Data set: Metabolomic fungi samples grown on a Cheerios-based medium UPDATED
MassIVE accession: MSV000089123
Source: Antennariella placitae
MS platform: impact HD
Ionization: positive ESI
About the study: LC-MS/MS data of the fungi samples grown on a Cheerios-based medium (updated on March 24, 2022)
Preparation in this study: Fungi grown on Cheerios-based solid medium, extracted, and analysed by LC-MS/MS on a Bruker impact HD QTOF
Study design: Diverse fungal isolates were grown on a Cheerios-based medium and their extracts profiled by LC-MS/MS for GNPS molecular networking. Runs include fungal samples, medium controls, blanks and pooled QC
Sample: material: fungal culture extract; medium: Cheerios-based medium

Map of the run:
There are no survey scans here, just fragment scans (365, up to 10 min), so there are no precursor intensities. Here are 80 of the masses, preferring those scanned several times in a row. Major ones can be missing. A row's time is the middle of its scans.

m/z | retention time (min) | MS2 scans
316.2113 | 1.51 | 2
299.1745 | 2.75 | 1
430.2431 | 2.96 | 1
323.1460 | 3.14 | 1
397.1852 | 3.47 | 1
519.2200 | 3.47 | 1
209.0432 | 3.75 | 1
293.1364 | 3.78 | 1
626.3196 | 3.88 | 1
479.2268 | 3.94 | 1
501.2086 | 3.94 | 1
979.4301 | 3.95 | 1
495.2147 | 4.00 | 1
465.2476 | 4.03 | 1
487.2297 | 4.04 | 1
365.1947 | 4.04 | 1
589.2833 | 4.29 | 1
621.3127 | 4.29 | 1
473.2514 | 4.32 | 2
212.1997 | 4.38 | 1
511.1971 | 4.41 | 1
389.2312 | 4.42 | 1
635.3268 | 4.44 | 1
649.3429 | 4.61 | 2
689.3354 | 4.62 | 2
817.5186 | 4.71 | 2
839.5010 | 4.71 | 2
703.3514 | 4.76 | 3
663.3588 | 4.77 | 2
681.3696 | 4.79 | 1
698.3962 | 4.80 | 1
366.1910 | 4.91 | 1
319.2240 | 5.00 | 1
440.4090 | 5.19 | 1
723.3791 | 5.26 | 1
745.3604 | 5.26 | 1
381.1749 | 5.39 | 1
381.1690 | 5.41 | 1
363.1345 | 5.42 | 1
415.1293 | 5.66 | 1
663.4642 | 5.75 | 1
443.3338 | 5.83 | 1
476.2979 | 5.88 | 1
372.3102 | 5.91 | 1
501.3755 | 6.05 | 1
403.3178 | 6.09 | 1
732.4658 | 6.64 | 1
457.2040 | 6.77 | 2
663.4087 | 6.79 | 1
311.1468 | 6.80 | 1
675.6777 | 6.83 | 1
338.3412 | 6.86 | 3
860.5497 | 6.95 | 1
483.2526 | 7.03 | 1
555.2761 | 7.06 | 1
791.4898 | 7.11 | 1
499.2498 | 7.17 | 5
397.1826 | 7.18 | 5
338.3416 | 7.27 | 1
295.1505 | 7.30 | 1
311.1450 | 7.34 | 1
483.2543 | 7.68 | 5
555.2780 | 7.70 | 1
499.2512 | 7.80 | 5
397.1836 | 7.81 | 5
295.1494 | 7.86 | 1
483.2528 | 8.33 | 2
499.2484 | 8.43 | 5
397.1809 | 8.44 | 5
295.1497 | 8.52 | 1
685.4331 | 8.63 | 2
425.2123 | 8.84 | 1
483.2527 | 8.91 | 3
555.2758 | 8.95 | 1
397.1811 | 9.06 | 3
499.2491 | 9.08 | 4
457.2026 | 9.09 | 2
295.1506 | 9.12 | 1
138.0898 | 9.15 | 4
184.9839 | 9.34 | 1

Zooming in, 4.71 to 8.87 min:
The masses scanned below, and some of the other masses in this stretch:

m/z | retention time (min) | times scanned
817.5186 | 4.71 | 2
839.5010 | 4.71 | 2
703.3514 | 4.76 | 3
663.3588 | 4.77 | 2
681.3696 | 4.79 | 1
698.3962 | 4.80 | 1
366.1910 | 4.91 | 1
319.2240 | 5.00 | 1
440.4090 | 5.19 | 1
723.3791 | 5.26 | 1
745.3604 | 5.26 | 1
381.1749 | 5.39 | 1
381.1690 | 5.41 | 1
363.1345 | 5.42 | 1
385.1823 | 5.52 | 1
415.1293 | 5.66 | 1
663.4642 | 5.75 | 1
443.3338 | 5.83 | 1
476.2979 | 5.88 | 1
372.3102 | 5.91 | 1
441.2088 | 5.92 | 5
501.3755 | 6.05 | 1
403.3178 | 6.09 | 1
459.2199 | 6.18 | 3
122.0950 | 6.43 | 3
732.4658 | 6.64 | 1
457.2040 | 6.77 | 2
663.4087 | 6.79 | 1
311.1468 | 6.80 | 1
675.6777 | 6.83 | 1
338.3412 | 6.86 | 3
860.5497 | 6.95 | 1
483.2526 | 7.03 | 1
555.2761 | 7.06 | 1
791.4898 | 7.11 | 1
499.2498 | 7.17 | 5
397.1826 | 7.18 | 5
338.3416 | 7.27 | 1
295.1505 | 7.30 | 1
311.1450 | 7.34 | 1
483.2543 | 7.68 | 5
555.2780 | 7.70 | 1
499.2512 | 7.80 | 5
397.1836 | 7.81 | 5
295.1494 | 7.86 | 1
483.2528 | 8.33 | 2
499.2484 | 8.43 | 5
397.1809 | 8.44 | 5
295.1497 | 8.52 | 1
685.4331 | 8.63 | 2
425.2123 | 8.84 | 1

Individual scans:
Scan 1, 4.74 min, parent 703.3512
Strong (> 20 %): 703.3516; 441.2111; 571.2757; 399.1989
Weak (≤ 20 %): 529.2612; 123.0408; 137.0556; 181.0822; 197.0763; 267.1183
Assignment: Tentatively CCC(C)C(OC(C)=O)C(=O)OC(C(=O)OC(C(=O)OC(C(=O)OCC(O)C(O)C(O)C(O)CO)C(C)CC)C(C)CC)C(C)CC (C32H56O15, [M+Na]+). This ion alone may not settle the call.

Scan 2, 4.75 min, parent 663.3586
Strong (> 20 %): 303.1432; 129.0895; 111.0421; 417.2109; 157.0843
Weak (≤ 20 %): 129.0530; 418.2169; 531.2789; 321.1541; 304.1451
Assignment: Ion C32H55O14+, likely [M+H]+ of C32H54O14; structure open. Class: Peptidomimetics.
Peaks:
  531.2789: C26H43O11+
  417.2109: C20H33O9+
  321.1541: C14H25O8+
  303.1432: C14H23O7+
  129.0895: C7H13O2+

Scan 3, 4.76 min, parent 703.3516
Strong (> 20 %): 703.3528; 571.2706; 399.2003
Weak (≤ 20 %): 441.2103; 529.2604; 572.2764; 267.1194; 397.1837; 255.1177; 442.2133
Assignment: Likely CCC(C)C(OC(C)=O)C(=O)OC(C(=O)OC(C(=O)OC(C(=O)OCC(O)C(O)C(O)C(O)CO)C(C)CC)C(C)CC)C(C)CC (C32H56O15, [M+Na]+). This ion alone may not settle the call.
Peaks:
  703.3528: C32H56NaO15+ (precursor)
  571.2706: C26H44NaO12+
  267.1194: C12H20NaO5+

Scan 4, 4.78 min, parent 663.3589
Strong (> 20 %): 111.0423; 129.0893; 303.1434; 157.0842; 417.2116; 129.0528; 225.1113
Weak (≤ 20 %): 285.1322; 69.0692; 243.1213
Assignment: Ion C32H55O14+, likely [M+H]+ of C32H54O14; structure open. Some main peaks are unassigned, so the spectrum may be mixed.

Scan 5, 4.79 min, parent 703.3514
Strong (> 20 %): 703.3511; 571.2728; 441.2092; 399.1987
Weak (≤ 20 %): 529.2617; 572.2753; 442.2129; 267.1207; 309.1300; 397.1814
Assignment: Likely CCC(C)C(OC(C)=O)C(=O)OC(C(=O)OC(C(=O)OC(C(=O)OCC(O)C(O)C(O)C(O)CO)C(C)CC)C(C)CC)C(C)CC (C32H56O15, [M+Na]+). This ion alone may not settle the call.
Peaks:
  703.3511: C32H56NaO15+ (precursor)
  571.2728: C26H44NaO12+
  397.1814: C18H30NaO8+
  309.1300: C14H22NaO6+

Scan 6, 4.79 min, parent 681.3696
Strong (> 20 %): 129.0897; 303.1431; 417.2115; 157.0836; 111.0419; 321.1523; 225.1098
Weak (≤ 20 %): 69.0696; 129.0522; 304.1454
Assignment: Appears at about the same time as scan 3, and the two masses fit one molecule, C32H56O15, as [M+Na]+ there and [M+H]+ here. Likely CCC(C)C(OC(C)=O)C(=O)OC(C(=O)OC(C(=O)OC(C(=O)OCC(O)C(O)C(O)C(O)CO)C(C)CC)C(C)CC)C(C)CC (C32H56O15, [M+H]+). Class: Peptidomimetics.
Possible structures for C32H56O15 [M+H]+ (probability):
  0.79 CCC(C)C(OC(C)=O)C(=O)OC(C(=O)OC(C(=O)OC(C(=O)OCC(O)C(O)C(O)C(O)CO)C(C)CC)C(C)CC)C(C)CC
  0.21 other
Peaks:
  417.2115: C20H33O9+
  321.1523: C14H25O8+
  303.1431: C14H23O7+
  129.0897: C7H13O2+ from *C(OC(C)=O)C(C)CC
  69.0696: C5H9+

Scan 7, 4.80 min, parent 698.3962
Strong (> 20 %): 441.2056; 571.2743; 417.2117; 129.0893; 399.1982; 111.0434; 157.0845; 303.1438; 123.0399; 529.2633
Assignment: Comes out with scan 3, and the two masses fit one molecule, C32H56O15, as [M+Na]+ there and [M+NH4]+ here. That would make the ion C32H60NO15+.

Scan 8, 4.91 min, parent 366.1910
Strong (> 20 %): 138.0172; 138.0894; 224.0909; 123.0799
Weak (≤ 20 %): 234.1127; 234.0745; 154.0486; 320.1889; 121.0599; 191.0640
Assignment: Best ion formula, uncertain: C19H28NO6+.
Possible structures for C19H27NO6 [M+H]+ (probability):
  0.32 Harzianic acid, CCCC=CC=CC(O)=C1C(=O)C(CC(O)(C(=O)O)C(C)C)N(C)C1=O
  0.06 CCCC=CC=CC(O)=C1C(=O)NC(CC(O)(C(=O)O)C(C)CC)C1=O (in silico)
  0.62 other
Peaks:
  234.1127: C13H16NO3+
  234.0745: C12H12NO4+
  224.0909: C11H14NO4+
  154.0486: C7H8NO3+
  138.0172: C6H4NO3+

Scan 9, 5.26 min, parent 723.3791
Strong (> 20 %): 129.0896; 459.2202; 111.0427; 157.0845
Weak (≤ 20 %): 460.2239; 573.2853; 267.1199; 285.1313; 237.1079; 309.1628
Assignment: Ion C34H59O16+, likely [M+H]+ of C34H58O16; structure open. Class: Peptidomimetics.
Peaks:
  573.2853: C28H45O12+
  459.2202: C22H35O10+
  309.1628: C24H21+
  285.1313: C14H21O6+
  157.0845: C8H13O3+
  129.0896: C7H13O2+
  111.0427: C6H7O2+

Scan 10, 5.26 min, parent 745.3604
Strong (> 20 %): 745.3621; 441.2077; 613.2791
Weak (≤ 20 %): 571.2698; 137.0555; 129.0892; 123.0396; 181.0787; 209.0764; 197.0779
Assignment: Appears at about the same time as scan 9, and the two masses fit one molecule, C34H58O16, as [M+H]+ there and [M+Na]+ here. The ion is then C34H58NaO16+.
Peaks:
  745.3621: C34H58NaO16+ (precursor)
  613.2791: C28H46NaO13+

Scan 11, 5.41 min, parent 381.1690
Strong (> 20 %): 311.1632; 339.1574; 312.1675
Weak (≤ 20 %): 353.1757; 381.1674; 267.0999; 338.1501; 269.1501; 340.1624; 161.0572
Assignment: Ion C23H25O5+, likely [M+H]+ of C23H24O5; structure open.
Possible structures for C23H24O5 [M+H]+ (probability):
  0.35 rotiorin, CCC(C)C=C(C)C=CC1=CC2=CC3=C(C(C)=O)C(=O)OC3(C)C(=O)C2=CO1
  0.20 CCC(C)C=C(C)C=CC1=CC2=CC(=O)C3(C)OC(=O)C(C(C)=O)=C3C2=CO1
  0.45 other
Peaks:
  381.1674: C23H25O5+ (precursor)
  353.1757: C22H25O4+
  339.1574: C21H23O4+
  311.1632: C20H23O3+
  267.0999: C17H15O3+

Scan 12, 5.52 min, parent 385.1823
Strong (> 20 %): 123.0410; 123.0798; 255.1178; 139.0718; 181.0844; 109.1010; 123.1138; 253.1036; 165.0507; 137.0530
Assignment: Low-mass fragments fit 109.1010 C8H13+.

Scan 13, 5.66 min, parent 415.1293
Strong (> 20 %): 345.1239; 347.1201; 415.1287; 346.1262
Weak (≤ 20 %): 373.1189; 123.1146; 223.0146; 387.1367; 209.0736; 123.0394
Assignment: Ion C23H24ClO5+, likely [M+H]+ of C23H23ClO5; structure open.
Possible structures for C23H23ClO5 [M+H]+ (probability):
  0.35 Rubrorotiorin, CCC(C)C=C(C)C=CC1=CC2=C(Cl)C(=O)C3(C)OC(=O)C(C(C)=O)=C3C2=CO1
  0.16 CCC(C)C=C(C)C=CC1=CC2=C(Cl)C3=C(C(C)=O)C(=O)OC3(C)C(=O)C2=CO1
  0.49 other
Peaks:
  415.1287: C23H24ClO5+ (precursor)
  387.1367: C22H24ClO4+
  373.1189: C21H22ClO4+
  345.1239: C20H22ClO3+
  223.0146: C11H8ClO3+

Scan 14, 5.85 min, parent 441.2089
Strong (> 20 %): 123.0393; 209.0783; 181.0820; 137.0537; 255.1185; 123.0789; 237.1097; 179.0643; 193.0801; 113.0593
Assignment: Best ion formula, uncertain: C22H33O9+. This scan alone may not settle the call. Some main peaks are unassigned, so the spectrum may be mixed.

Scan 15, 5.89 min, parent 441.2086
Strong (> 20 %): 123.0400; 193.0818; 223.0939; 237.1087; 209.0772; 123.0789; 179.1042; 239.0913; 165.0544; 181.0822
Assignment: Best ion formula, uncertain: C22H33O9+. This scan alone may not settle the call. Some main peaks are unassigned, so the spectrum may be mixed.

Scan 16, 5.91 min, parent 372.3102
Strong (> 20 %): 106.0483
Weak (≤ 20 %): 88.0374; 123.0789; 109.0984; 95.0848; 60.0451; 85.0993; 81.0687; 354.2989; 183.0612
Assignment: The ion is C21H42NO4+. This scan alone may not settle the call. Some main peaks are unassigned, so the spectrum may be mixed.

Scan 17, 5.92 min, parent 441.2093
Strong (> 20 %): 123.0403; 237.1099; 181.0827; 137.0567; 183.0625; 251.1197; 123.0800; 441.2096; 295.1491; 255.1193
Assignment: Best ion formula, uncertain: C22H33O9+. This scan alone may not settle the call. Some main peaks are unassigned, so the spectrum may be mixed.

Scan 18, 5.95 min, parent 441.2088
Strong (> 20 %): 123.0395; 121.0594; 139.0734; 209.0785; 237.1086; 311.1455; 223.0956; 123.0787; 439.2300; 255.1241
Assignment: Best ion formula, uncertain: C22H33O9+. This scan alone may not settle the call. Some main peaks are unassigned, so the spectrum may be mixed.

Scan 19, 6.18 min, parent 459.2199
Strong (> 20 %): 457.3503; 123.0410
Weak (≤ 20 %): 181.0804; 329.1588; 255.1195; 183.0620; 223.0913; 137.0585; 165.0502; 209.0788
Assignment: Best ion formula, uncertain: C20H36NaO10+. This ion alone may not settle the call. Some main peaks are unassigned, so the spectrum may be mixed.

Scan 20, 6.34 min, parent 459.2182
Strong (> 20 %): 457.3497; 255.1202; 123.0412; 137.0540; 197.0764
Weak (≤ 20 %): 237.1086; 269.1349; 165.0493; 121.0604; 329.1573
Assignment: Likely magnesium adduct ion: MgC16H38N3O8Cl+.

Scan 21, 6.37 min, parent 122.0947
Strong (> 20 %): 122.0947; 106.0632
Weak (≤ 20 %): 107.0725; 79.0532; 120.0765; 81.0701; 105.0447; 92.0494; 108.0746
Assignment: Low-mass fragments fit 92.0494 C6H6N+, 81.0701 C6H9+.

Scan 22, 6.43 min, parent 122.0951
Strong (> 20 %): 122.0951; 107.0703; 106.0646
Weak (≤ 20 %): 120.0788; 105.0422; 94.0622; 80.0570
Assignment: Low-mass fragments fit 107.0703 C4H11O3+, 106.0646 C7H8N+.

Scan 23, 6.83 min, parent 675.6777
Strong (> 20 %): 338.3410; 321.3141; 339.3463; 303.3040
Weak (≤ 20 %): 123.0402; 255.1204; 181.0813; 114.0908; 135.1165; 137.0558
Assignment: The ion is C44H87N2O2+. Class: Fatty Acyls.
Peaks:
  338.3410: C22H44NO+
  321.3141: C22H41O+
  303.3040: C22H39+
  135.1165: C10H15+
  114.0908: C6H12NO+

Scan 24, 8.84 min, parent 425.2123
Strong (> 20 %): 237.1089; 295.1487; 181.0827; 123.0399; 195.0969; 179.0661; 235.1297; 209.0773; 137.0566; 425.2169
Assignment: Ion C20H34NaO8+, likely [M+Na]+ of C20H34O8; structure open.
Peaks:
  425.2169: C20H34NaO8+ (precursor)
  295.1487: C14H24NaO5+
  235.1297: C12H20NaO3+
  179.0661: C8H12NaO3+

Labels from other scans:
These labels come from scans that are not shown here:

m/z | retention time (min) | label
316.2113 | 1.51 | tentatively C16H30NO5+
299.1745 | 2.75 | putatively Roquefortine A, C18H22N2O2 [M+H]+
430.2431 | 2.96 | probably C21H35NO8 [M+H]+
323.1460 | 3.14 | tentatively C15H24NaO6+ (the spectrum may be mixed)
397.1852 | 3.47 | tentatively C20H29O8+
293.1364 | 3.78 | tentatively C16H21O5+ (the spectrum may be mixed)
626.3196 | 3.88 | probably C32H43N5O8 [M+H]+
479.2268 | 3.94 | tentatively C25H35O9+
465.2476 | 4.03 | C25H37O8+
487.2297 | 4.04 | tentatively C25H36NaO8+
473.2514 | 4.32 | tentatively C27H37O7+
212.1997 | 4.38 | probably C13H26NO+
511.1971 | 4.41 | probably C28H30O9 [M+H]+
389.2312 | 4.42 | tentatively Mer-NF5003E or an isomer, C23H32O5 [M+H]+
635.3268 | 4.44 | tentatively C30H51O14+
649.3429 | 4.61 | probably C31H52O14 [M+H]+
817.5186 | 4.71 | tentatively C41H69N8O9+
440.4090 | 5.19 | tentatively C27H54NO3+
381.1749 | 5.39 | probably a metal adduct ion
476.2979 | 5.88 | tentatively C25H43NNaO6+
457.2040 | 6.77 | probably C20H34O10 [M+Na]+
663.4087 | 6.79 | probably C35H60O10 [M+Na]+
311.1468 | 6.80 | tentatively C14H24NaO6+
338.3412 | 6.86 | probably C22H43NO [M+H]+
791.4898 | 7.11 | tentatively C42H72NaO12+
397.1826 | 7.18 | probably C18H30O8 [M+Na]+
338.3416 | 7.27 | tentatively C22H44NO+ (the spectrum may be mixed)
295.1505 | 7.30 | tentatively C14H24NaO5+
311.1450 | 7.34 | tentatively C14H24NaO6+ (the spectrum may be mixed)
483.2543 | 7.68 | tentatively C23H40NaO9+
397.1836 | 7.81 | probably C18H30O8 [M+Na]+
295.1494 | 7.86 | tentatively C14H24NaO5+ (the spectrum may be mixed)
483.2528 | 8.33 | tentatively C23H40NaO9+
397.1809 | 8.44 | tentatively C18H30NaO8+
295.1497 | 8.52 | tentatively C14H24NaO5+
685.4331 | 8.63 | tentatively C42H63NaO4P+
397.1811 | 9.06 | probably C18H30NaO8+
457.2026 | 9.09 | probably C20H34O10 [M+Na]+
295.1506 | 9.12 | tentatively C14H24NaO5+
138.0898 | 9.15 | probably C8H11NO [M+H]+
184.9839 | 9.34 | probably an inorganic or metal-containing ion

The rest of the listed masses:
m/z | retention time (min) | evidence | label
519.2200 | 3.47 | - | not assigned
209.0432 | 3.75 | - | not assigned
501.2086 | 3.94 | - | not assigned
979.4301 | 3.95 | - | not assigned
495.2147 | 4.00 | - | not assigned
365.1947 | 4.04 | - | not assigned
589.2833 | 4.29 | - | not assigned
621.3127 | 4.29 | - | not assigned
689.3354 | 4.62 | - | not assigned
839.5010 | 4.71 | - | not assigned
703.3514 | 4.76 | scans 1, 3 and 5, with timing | probably [M+Na]+ of the molecule that gives 681.3696 (C32H56O15)
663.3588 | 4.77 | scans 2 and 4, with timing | probably [M+H-H2O]+ of the molecule that gives 681.3696 (C32H56O15)
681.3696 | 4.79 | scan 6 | likely CCC(C)C(OC(C)=O)C(=O)OC(C(=O)OC(C(=O)OC(C(=O)OCC(O)C(O)C(O)C(O)CO)C(C)CC)C(C)CC)C(C)CC, C32H56O15 [M+H]+
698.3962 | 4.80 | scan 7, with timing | probably [M+NH4]+ of the molecule that gives 681.3696 (C32H56O15)
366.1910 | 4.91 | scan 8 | tentatively C19H28NO6+
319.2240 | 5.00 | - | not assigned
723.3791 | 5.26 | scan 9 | probably C34H58O16 [M+H]+
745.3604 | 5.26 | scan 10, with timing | probably [M+Na]+ of the molecule that gives 723.3791 (C34H58O16)
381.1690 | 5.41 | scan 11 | probably C23H24O5 [M+H]+
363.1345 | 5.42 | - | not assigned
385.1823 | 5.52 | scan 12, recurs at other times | not assigned (perhaps background, or a peak's tail)
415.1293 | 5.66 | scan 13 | probably C23H23ClO5 [M+H]+
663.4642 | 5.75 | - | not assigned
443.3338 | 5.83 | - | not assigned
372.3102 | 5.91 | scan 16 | probably C21H42NO4+ (the spectrum may be mixed)
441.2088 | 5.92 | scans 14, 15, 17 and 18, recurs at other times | tentatively C22H33O9+ (the spectrum may be mixed) (perhaps background, or a peak's tail)
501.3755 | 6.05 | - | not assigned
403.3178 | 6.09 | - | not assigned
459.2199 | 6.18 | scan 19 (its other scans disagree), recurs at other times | tentatively C20H36NaO10+ (the spectrum may be mixed) (perhaps background, or a peak's tail)
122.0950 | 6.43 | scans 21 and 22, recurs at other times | not assigned (perhaps background, or a peak's tail)
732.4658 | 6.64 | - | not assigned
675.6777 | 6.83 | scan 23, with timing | probably [2M+H]+ of the molecule that gives 338.3412 (C22H43NO)
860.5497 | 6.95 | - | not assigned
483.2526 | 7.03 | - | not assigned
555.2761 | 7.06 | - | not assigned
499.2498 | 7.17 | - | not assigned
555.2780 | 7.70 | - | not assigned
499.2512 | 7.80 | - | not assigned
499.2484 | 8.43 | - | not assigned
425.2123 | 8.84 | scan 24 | probably C20H34O8 [M+Na]+
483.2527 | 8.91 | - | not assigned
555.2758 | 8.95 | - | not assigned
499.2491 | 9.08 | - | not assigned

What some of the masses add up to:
- At 4.79 min, 4 masses probably come from one molecule, likely CCC(C)C(OC(C)=O)C(=O)OC(C(=O)OC(C(=O)OC(C(=O)OCC(O)C(O)C(O)C(O)CO)C(C)CC)C(C)CC)C(C)CC (C32H56O15): 681.3696 [M+H]+, 703.3514 [M+Na]+, 698.3962 [M+NH4]+ and 663.3588 [M+H-H2O]+.
- At 5.26 min, 2 masses probably come from one molecule, C34H58O16: 723.3791 [M+H]+ and 745.3604 [M+Na]+.
- At 6.86 min, 2 masses probably come from one molecule, C22H43NO: 338.3412 [M+H]+ and 675.6777 [2M+H]+.